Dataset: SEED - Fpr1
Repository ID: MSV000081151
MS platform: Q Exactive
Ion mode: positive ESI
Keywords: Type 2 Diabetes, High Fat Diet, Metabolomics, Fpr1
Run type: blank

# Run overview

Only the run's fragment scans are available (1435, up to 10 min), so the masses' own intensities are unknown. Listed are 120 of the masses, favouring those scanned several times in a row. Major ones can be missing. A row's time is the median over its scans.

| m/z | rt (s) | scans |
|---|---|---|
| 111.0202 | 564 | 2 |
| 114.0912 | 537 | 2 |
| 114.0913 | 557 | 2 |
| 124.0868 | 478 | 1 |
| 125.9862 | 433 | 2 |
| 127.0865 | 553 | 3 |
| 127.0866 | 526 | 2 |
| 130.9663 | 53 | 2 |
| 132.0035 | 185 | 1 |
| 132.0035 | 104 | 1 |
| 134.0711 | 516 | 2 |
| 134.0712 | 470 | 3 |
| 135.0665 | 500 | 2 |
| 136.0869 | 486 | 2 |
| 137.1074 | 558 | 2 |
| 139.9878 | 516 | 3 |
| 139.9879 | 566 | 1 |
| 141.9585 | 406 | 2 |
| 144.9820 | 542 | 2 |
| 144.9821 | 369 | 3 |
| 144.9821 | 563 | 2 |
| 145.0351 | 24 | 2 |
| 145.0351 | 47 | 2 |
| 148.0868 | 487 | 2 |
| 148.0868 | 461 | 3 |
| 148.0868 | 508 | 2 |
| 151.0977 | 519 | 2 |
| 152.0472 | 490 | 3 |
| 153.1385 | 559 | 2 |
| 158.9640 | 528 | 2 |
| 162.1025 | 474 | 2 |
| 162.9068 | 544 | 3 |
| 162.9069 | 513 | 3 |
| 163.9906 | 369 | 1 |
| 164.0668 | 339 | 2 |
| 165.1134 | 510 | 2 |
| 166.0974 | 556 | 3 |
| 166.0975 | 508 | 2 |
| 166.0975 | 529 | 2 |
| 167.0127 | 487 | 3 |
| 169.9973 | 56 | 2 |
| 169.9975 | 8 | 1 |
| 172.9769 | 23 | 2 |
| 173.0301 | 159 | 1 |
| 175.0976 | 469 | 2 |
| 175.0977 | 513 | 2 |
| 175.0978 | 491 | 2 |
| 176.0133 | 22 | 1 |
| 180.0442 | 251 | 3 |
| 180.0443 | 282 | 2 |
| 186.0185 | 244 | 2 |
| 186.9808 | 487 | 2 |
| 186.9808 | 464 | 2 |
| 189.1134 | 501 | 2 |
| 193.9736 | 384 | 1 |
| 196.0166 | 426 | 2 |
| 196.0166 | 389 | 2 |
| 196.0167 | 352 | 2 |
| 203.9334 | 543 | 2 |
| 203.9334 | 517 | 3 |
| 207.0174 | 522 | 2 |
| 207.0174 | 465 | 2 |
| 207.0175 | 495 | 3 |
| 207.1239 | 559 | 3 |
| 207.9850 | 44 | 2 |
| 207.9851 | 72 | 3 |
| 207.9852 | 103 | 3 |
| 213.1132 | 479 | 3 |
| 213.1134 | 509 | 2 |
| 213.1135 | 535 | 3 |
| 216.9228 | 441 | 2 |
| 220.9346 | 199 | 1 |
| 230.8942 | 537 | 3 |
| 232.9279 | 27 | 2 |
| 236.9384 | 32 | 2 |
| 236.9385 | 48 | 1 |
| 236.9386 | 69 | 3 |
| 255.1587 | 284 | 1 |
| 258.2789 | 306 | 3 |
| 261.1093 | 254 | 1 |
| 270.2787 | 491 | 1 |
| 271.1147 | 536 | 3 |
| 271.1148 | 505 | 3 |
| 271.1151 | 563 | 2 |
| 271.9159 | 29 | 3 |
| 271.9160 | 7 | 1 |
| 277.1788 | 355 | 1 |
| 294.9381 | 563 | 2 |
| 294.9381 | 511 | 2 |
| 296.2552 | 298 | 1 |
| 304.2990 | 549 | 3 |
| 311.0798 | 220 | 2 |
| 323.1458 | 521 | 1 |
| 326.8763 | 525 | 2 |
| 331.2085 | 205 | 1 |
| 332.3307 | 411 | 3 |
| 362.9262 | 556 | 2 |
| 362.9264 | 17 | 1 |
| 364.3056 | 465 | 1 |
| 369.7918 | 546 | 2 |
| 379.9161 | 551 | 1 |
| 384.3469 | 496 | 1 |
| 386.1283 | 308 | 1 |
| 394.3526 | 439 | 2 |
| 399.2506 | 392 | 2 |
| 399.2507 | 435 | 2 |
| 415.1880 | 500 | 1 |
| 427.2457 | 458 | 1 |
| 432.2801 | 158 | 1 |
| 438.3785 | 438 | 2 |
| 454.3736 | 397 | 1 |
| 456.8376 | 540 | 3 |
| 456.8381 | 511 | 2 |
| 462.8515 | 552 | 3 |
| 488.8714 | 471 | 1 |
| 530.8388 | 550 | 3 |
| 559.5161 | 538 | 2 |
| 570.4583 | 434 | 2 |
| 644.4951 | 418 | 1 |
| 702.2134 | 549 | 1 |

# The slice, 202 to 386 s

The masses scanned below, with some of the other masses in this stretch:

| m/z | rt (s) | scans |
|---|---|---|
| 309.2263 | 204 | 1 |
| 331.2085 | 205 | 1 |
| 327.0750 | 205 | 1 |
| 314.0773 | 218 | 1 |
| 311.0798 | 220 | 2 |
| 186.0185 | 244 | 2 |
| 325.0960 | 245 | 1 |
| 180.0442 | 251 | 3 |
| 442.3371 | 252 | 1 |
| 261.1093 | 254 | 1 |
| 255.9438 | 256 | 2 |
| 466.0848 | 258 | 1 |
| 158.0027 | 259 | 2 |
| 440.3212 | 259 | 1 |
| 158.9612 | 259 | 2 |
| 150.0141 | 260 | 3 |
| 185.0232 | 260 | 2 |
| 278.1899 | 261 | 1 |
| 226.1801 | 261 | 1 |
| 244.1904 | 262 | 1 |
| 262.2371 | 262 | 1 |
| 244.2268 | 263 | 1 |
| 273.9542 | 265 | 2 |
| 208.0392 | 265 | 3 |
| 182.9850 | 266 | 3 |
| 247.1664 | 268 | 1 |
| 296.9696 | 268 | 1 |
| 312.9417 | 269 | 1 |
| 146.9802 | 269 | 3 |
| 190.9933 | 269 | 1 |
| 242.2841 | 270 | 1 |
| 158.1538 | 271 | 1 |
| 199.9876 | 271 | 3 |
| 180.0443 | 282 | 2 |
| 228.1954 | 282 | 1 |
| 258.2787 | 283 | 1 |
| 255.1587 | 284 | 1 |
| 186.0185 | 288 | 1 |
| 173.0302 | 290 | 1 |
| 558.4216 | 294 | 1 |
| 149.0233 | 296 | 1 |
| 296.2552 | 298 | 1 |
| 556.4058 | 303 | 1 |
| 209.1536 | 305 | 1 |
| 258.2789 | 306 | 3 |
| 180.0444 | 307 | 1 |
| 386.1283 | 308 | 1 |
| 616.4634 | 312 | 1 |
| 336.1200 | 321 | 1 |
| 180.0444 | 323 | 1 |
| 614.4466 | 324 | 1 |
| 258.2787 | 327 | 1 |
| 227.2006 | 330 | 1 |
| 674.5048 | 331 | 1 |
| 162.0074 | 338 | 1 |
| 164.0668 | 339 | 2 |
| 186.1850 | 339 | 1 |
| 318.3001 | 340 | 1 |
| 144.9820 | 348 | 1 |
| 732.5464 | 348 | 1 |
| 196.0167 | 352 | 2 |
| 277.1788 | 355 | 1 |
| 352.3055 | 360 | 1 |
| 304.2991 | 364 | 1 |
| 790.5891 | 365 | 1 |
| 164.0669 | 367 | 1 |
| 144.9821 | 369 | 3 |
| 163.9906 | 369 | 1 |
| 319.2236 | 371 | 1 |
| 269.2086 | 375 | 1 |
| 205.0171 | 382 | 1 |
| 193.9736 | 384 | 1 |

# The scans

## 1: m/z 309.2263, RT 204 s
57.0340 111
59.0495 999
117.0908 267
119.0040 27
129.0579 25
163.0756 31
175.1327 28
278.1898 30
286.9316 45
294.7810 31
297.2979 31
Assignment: Likely formula C15H32O6 ([M+H]+, ion C15H33O6+). Likely class: Organooxygen compounds.
Candidates for C15H32O6 [M+H]+, with the chance of each:
- PPG (5), CC(O)COC(C)COC(C)COC(C)COC(C)CO 0.28
- CC(O)COCC(C)OC(C)COCC(C)OC(C)CO 0.08
- CC(O)COC(C)COCC(C)OCC(C)OCC(C)O 0.04
- OCCCOCCCOCCCOCCCOCCCO 0.03
- other 0.57
Peak assignments:
- 57.0340 C3H5O+
- 59.0495 C3H7O+
- 117.0908 C6H13O2+

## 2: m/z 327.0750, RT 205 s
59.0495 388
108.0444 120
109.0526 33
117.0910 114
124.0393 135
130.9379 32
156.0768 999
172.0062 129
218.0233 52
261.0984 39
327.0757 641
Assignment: Likely formula C12H14N4O5S ([M+H]+, ion C12H15N4O5S+). Likely class: Benzene and substituted derivatives.
Candidates for C12H14N4O5S [M+H]+, with the chance of each:
- COc1cc(NS(=O)(=O)c2ccc(N)c(O)c2)nc(OC)n1 (in silico) 0.11
- COc1cc(OC)nc(NS(=O)(=O)c2ccc(N)c(O)c2)n1 (in silico) 0.03
- COc1cc(OC)nc(NS(=O)(=O)c2ccc(N)cc2O)n1 (in silico) 0.03
- other 0.83
Peak assignments:
- 59.0495 C3H7O+
- 108.0444 C6H6NO+
- 124.0393 C6H6NO2+
- 156.0768 C6H10N3O2+
- 172.0062 C6H6NO3S+
- 218.0233 C6H8N3O4S+
- 327.0757 C12H15N4O5S+ (precursor)

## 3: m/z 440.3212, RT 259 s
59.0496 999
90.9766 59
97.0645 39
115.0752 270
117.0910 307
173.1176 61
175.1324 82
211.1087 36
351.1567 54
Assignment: Likely formula C21H42O8 ([M+NH4]+, ion C21H46NO8+). Likely class: Organooxygen compounds.
Candidates for C21H42O8 [M+NH4]+, with the chance of each:
- CC(O)COC(C)COC(C)COC(C)COC(C)COC(C)COCC1CO1 (in silico) 0.10
- CC(=O)COC(C)COC(C)COC(C)COC(C)COC(C)COC(C)CO (in silico) 0.03
- other 0.87
Peak assignments:
- 59.0496 C3H7O+
- 115.0752 C6H11O2+
- 117.0910 C6H13O2+
- 173.1176 C9H17O3+
- 175.1324 C9H19O3+

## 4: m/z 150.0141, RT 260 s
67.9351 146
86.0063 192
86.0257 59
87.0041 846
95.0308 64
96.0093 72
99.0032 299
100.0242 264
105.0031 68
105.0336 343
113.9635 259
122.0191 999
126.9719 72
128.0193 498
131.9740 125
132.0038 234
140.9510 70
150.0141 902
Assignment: Reads as magnesium adduct ion (MgC4H7O3Na+).

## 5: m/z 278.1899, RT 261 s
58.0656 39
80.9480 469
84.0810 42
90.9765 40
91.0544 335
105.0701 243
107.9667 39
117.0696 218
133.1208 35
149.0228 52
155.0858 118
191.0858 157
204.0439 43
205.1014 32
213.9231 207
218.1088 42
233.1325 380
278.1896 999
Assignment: The ion is C20H24N+. Likely class: Dibenzocycloheptenes.
Peak assignments:
- 58.0656 C3H8N+
- 84.0810 C5H10N+
- 91.0544 C7H7+
- 105.0701 C8H9+
- 117.0696 C9H9+
- 155.0858 C12H11+
- 191.0858 C15H11+ (loss of C5H13N)
- 205.1014 C16H13+ (loss of C4H11N)
- 233.1325 C18H17+ (loss of C2H7N)
- 278.1896 C20H24N+ (precursor)

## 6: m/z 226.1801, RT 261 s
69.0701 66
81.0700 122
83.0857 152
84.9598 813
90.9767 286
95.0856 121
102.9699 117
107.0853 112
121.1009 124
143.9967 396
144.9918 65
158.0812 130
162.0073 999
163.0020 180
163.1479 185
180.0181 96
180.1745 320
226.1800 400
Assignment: Ion formula probably C13H24NO2+. Some main peaks are unassigned, so the spectrum may be mixed.

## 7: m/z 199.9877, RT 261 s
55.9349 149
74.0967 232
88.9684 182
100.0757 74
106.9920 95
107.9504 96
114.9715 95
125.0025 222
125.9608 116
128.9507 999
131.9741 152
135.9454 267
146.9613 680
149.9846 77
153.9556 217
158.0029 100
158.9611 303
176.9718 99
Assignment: Reads as inorganic or metal-containing ion.

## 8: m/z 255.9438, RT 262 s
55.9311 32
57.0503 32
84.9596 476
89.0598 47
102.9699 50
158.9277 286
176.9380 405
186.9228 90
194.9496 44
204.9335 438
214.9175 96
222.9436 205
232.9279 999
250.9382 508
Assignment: Reads as inorganic or metal-containing ion.

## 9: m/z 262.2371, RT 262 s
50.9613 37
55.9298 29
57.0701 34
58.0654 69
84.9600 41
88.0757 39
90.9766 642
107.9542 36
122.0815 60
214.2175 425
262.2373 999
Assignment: Ion formula probably C14H32NO3+. This ion alone may not settle the call.

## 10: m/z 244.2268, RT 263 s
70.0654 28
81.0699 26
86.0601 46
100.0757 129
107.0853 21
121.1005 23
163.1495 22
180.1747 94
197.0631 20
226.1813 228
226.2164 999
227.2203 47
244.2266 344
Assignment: Likely formula C14H29NO2 ([M+H]+, ion C14H30NO2+).
Peak assignments:
- 86.0601 C4H8NO+
- 100.0757 C5H10NO+
- 180.1747 C12H22N+
- 226.2164 C14H28NO+ (loss of H2O)
- 244.2266 C14H30NO2+ (precursor)

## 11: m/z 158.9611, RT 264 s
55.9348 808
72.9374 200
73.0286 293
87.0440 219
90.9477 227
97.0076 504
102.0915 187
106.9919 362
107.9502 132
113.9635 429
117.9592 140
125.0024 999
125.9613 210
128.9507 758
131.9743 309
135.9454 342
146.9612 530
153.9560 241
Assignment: Reads as inorganic or metal-containing ion.

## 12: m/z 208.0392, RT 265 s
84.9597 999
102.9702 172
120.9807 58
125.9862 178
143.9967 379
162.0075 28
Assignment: Reads as calcium adduct ion (CaC7H10N3O2+).

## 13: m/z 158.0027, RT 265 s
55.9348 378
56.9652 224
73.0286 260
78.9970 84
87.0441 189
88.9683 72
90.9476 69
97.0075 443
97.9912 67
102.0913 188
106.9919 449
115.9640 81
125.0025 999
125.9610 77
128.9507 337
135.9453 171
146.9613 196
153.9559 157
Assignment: Formula: undetermined. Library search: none.

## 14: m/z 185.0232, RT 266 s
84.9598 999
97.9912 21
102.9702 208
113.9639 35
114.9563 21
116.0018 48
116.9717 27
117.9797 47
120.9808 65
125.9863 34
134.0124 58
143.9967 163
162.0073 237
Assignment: Reads as calcium adduct ion (CaC5H9N2O3+).

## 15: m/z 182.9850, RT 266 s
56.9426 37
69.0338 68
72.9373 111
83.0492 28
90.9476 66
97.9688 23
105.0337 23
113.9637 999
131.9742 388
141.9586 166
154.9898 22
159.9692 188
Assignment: Reads as inorganic or metal-containing ion.

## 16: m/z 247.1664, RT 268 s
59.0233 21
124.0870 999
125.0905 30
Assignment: Ion formula probably C12H19N6+.
Peak assignments:
- 124.0870 C6H10N3+

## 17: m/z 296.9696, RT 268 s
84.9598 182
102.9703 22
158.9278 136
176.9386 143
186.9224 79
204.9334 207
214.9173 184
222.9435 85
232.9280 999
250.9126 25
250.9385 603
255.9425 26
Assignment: Reads as inorganic or metal-containing ion.

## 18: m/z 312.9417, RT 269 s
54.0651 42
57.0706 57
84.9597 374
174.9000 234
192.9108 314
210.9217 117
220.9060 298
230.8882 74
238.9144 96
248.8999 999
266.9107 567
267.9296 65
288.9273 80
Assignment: Reads as inorganic or metal-containing ion.

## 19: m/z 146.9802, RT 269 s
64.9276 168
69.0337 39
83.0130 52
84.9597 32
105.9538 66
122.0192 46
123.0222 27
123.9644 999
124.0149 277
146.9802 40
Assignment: Reads as inorganic or metal-containing ion. This scan alone may not settle the call.

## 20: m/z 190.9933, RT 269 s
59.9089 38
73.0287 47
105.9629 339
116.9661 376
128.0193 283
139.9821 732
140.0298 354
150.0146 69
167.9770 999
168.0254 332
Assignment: Reads as inorganic or metal-containing ion.

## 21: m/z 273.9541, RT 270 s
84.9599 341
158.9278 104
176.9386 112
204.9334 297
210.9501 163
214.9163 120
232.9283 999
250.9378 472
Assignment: Reads as inorganic or metal-containing ion.

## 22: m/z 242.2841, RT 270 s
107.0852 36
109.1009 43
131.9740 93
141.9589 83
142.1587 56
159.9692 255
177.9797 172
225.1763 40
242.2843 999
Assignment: Ion formula probably C16H36N+.

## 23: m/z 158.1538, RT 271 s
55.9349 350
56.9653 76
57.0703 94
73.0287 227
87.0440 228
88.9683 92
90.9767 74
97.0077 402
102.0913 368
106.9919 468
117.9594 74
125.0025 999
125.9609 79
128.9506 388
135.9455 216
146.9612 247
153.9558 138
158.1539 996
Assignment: Ion formula probably C9H20NO+. Some main peaks are unassigned, so the spectrum may be mixed.

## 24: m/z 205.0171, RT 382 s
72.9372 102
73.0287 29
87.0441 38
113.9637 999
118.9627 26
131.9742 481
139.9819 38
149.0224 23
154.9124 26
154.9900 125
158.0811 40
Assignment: Reads as inorganic or metal-containing ion.

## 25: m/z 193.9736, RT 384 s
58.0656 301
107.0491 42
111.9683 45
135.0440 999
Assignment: Reads as inorganic or metal-containing ion. This scan alone may not settle the call.

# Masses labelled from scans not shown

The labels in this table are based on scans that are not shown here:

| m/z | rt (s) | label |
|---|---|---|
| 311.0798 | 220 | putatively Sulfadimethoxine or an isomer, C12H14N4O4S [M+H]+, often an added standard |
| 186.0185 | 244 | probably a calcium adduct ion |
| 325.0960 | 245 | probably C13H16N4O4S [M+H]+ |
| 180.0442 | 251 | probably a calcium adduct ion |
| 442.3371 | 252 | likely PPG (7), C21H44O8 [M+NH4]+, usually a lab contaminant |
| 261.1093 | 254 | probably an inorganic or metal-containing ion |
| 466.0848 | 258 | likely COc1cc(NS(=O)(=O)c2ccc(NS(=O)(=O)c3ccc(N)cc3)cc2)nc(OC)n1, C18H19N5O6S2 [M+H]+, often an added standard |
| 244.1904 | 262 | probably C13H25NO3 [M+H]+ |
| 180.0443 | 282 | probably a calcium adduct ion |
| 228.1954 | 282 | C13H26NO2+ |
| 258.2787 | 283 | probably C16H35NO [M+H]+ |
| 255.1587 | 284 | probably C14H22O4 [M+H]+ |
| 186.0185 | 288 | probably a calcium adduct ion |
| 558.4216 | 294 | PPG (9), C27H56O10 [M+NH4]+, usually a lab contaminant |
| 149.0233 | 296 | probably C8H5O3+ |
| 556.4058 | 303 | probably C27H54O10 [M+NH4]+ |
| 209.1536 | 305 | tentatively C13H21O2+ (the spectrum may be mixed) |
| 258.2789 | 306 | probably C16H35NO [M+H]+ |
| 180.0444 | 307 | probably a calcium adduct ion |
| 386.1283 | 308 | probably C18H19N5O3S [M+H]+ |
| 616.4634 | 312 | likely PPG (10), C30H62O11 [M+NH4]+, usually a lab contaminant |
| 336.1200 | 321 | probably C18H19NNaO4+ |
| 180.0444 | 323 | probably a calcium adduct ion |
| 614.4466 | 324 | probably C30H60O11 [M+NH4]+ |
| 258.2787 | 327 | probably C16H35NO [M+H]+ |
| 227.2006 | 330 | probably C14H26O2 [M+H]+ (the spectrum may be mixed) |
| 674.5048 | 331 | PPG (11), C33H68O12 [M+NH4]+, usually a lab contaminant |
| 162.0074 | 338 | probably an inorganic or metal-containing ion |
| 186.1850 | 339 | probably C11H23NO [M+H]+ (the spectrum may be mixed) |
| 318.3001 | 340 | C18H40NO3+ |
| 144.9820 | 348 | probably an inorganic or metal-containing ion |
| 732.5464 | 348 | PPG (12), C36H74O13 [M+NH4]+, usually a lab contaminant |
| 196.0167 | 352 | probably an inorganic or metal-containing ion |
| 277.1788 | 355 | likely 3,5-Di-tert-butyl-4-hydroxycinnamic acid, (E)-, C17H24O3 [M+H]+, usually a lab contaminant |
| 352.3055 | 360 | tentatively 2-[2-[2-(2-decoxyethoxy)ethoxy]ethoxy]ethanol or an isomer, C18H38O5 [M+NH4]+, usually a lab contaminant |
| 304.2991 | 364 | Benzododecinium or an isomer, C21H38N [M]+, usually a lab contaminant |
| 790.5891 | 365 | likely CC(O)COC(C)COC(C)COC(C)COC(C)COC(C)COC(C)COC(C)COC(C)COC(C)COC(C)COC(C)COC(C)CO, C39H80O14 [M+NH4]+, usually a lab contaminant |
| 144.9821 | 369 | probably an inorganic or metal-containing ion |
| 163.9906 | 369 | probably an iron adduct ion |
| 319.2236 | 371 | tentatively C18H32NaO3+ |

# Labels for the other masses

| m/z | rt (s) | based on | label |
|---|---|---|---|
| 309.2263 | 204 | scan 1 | probably C15H32O6 [M+H]+ |
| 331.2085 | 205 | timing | probably [M+Na]+ of the molecule that gives 309.2263 (C15H32O6) |
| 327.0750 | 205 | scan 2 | probably C12H14N4O5S [M+H]+ |
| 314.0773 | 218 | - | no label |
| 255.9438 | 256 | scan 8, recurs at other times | probably an inorganic or metal-containing ion (perhaps background, or a peak's tail) |
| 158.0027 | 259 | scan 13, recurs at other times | no label (perhaps background, or a peak's tail) |
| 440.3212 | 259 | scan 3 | probably C21H42O8 [M+NH4]+ |
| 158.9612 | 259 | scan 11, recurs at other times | probably an inorganic or metal-containing ion (perhaps background, or a peak's tail) |
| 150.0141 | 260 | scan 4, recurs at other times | probably a magnesium adduct ion (perhaps background, or a peak's tail) |
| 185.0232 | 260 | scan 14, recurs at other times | probably a calcium adduct ion (perhaps background, or a peak's tail) |
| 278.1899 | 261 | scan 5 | C20H24N+ |
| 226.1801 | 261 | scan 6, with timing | probably [M+H-H2O]+ of the molecule that gives 244.1904 (C13H25NO3) |
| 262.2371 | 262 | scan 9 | tentatively C14H32NO3+ |
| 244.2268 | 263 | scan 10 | probably C14H29NO2 [M+H]+ |
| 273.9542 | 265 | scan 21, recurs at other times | probably an inorganic or metal-containing ion (perhaps background, or a peak's tail) |
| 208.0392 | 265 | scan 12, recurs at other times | probably a calcium adduct ion (perhaps background, or a peak's tail) |
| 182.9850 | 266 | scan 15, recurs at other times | probably an inorganic or metal-containing ion (perhaps background, or a peak's tail) |
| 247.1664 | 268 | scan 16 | tentatively C12H19N6+ |
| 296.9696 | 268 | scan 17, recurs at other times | probably an inorganic or metal-containing ion (perhaps background, or a peak's tail) |
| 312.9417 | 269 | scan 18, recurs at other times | probably an inorganic or metal-containing ion (perhaps background, or a peak's tail) |
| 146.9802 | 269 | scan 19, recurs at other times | probably an inorganic or metal-containing ion (perhaps background, or a peak's tail) |
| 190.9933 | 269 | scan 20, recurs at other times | probably an inorganic or metal-containing ion (perhaps background, or a peak's tail) |
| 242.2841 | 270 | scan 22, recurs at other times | tentatively C16H36N+ (perhaps background, or a peak's tail) |
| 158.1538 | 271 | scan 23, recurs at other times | tentatively C9H20NO+ (the spectrum may be mixed) (perhaps background, or a peak's tail) |
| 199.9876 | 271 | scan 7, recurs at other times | probably an inorganic or metal-containing ion (perhaps background, or a peak's tail) |
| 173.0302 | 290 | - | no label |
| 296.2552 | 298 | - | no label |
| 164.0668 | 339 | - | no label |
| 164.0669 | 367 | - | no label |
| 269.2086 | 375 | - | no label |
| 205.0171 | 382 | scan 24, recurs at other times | probably an inorganic or metal-containing ion (perhaps background, or a peak's tail) |
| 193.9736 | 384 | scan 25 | probably an inorganic or metal-containing ion |

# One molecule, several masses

- At 204 s, 2 masses probably come from one molecule, C15H32O6: 309.2263 [M+H]+ and 331.2085 [M+Na]+.
- At 262 s, 2 masses probably come from one molecule, C13H25NO3: 244.1904 [M+H]+ and 226.1801 [M+H-H2O]+.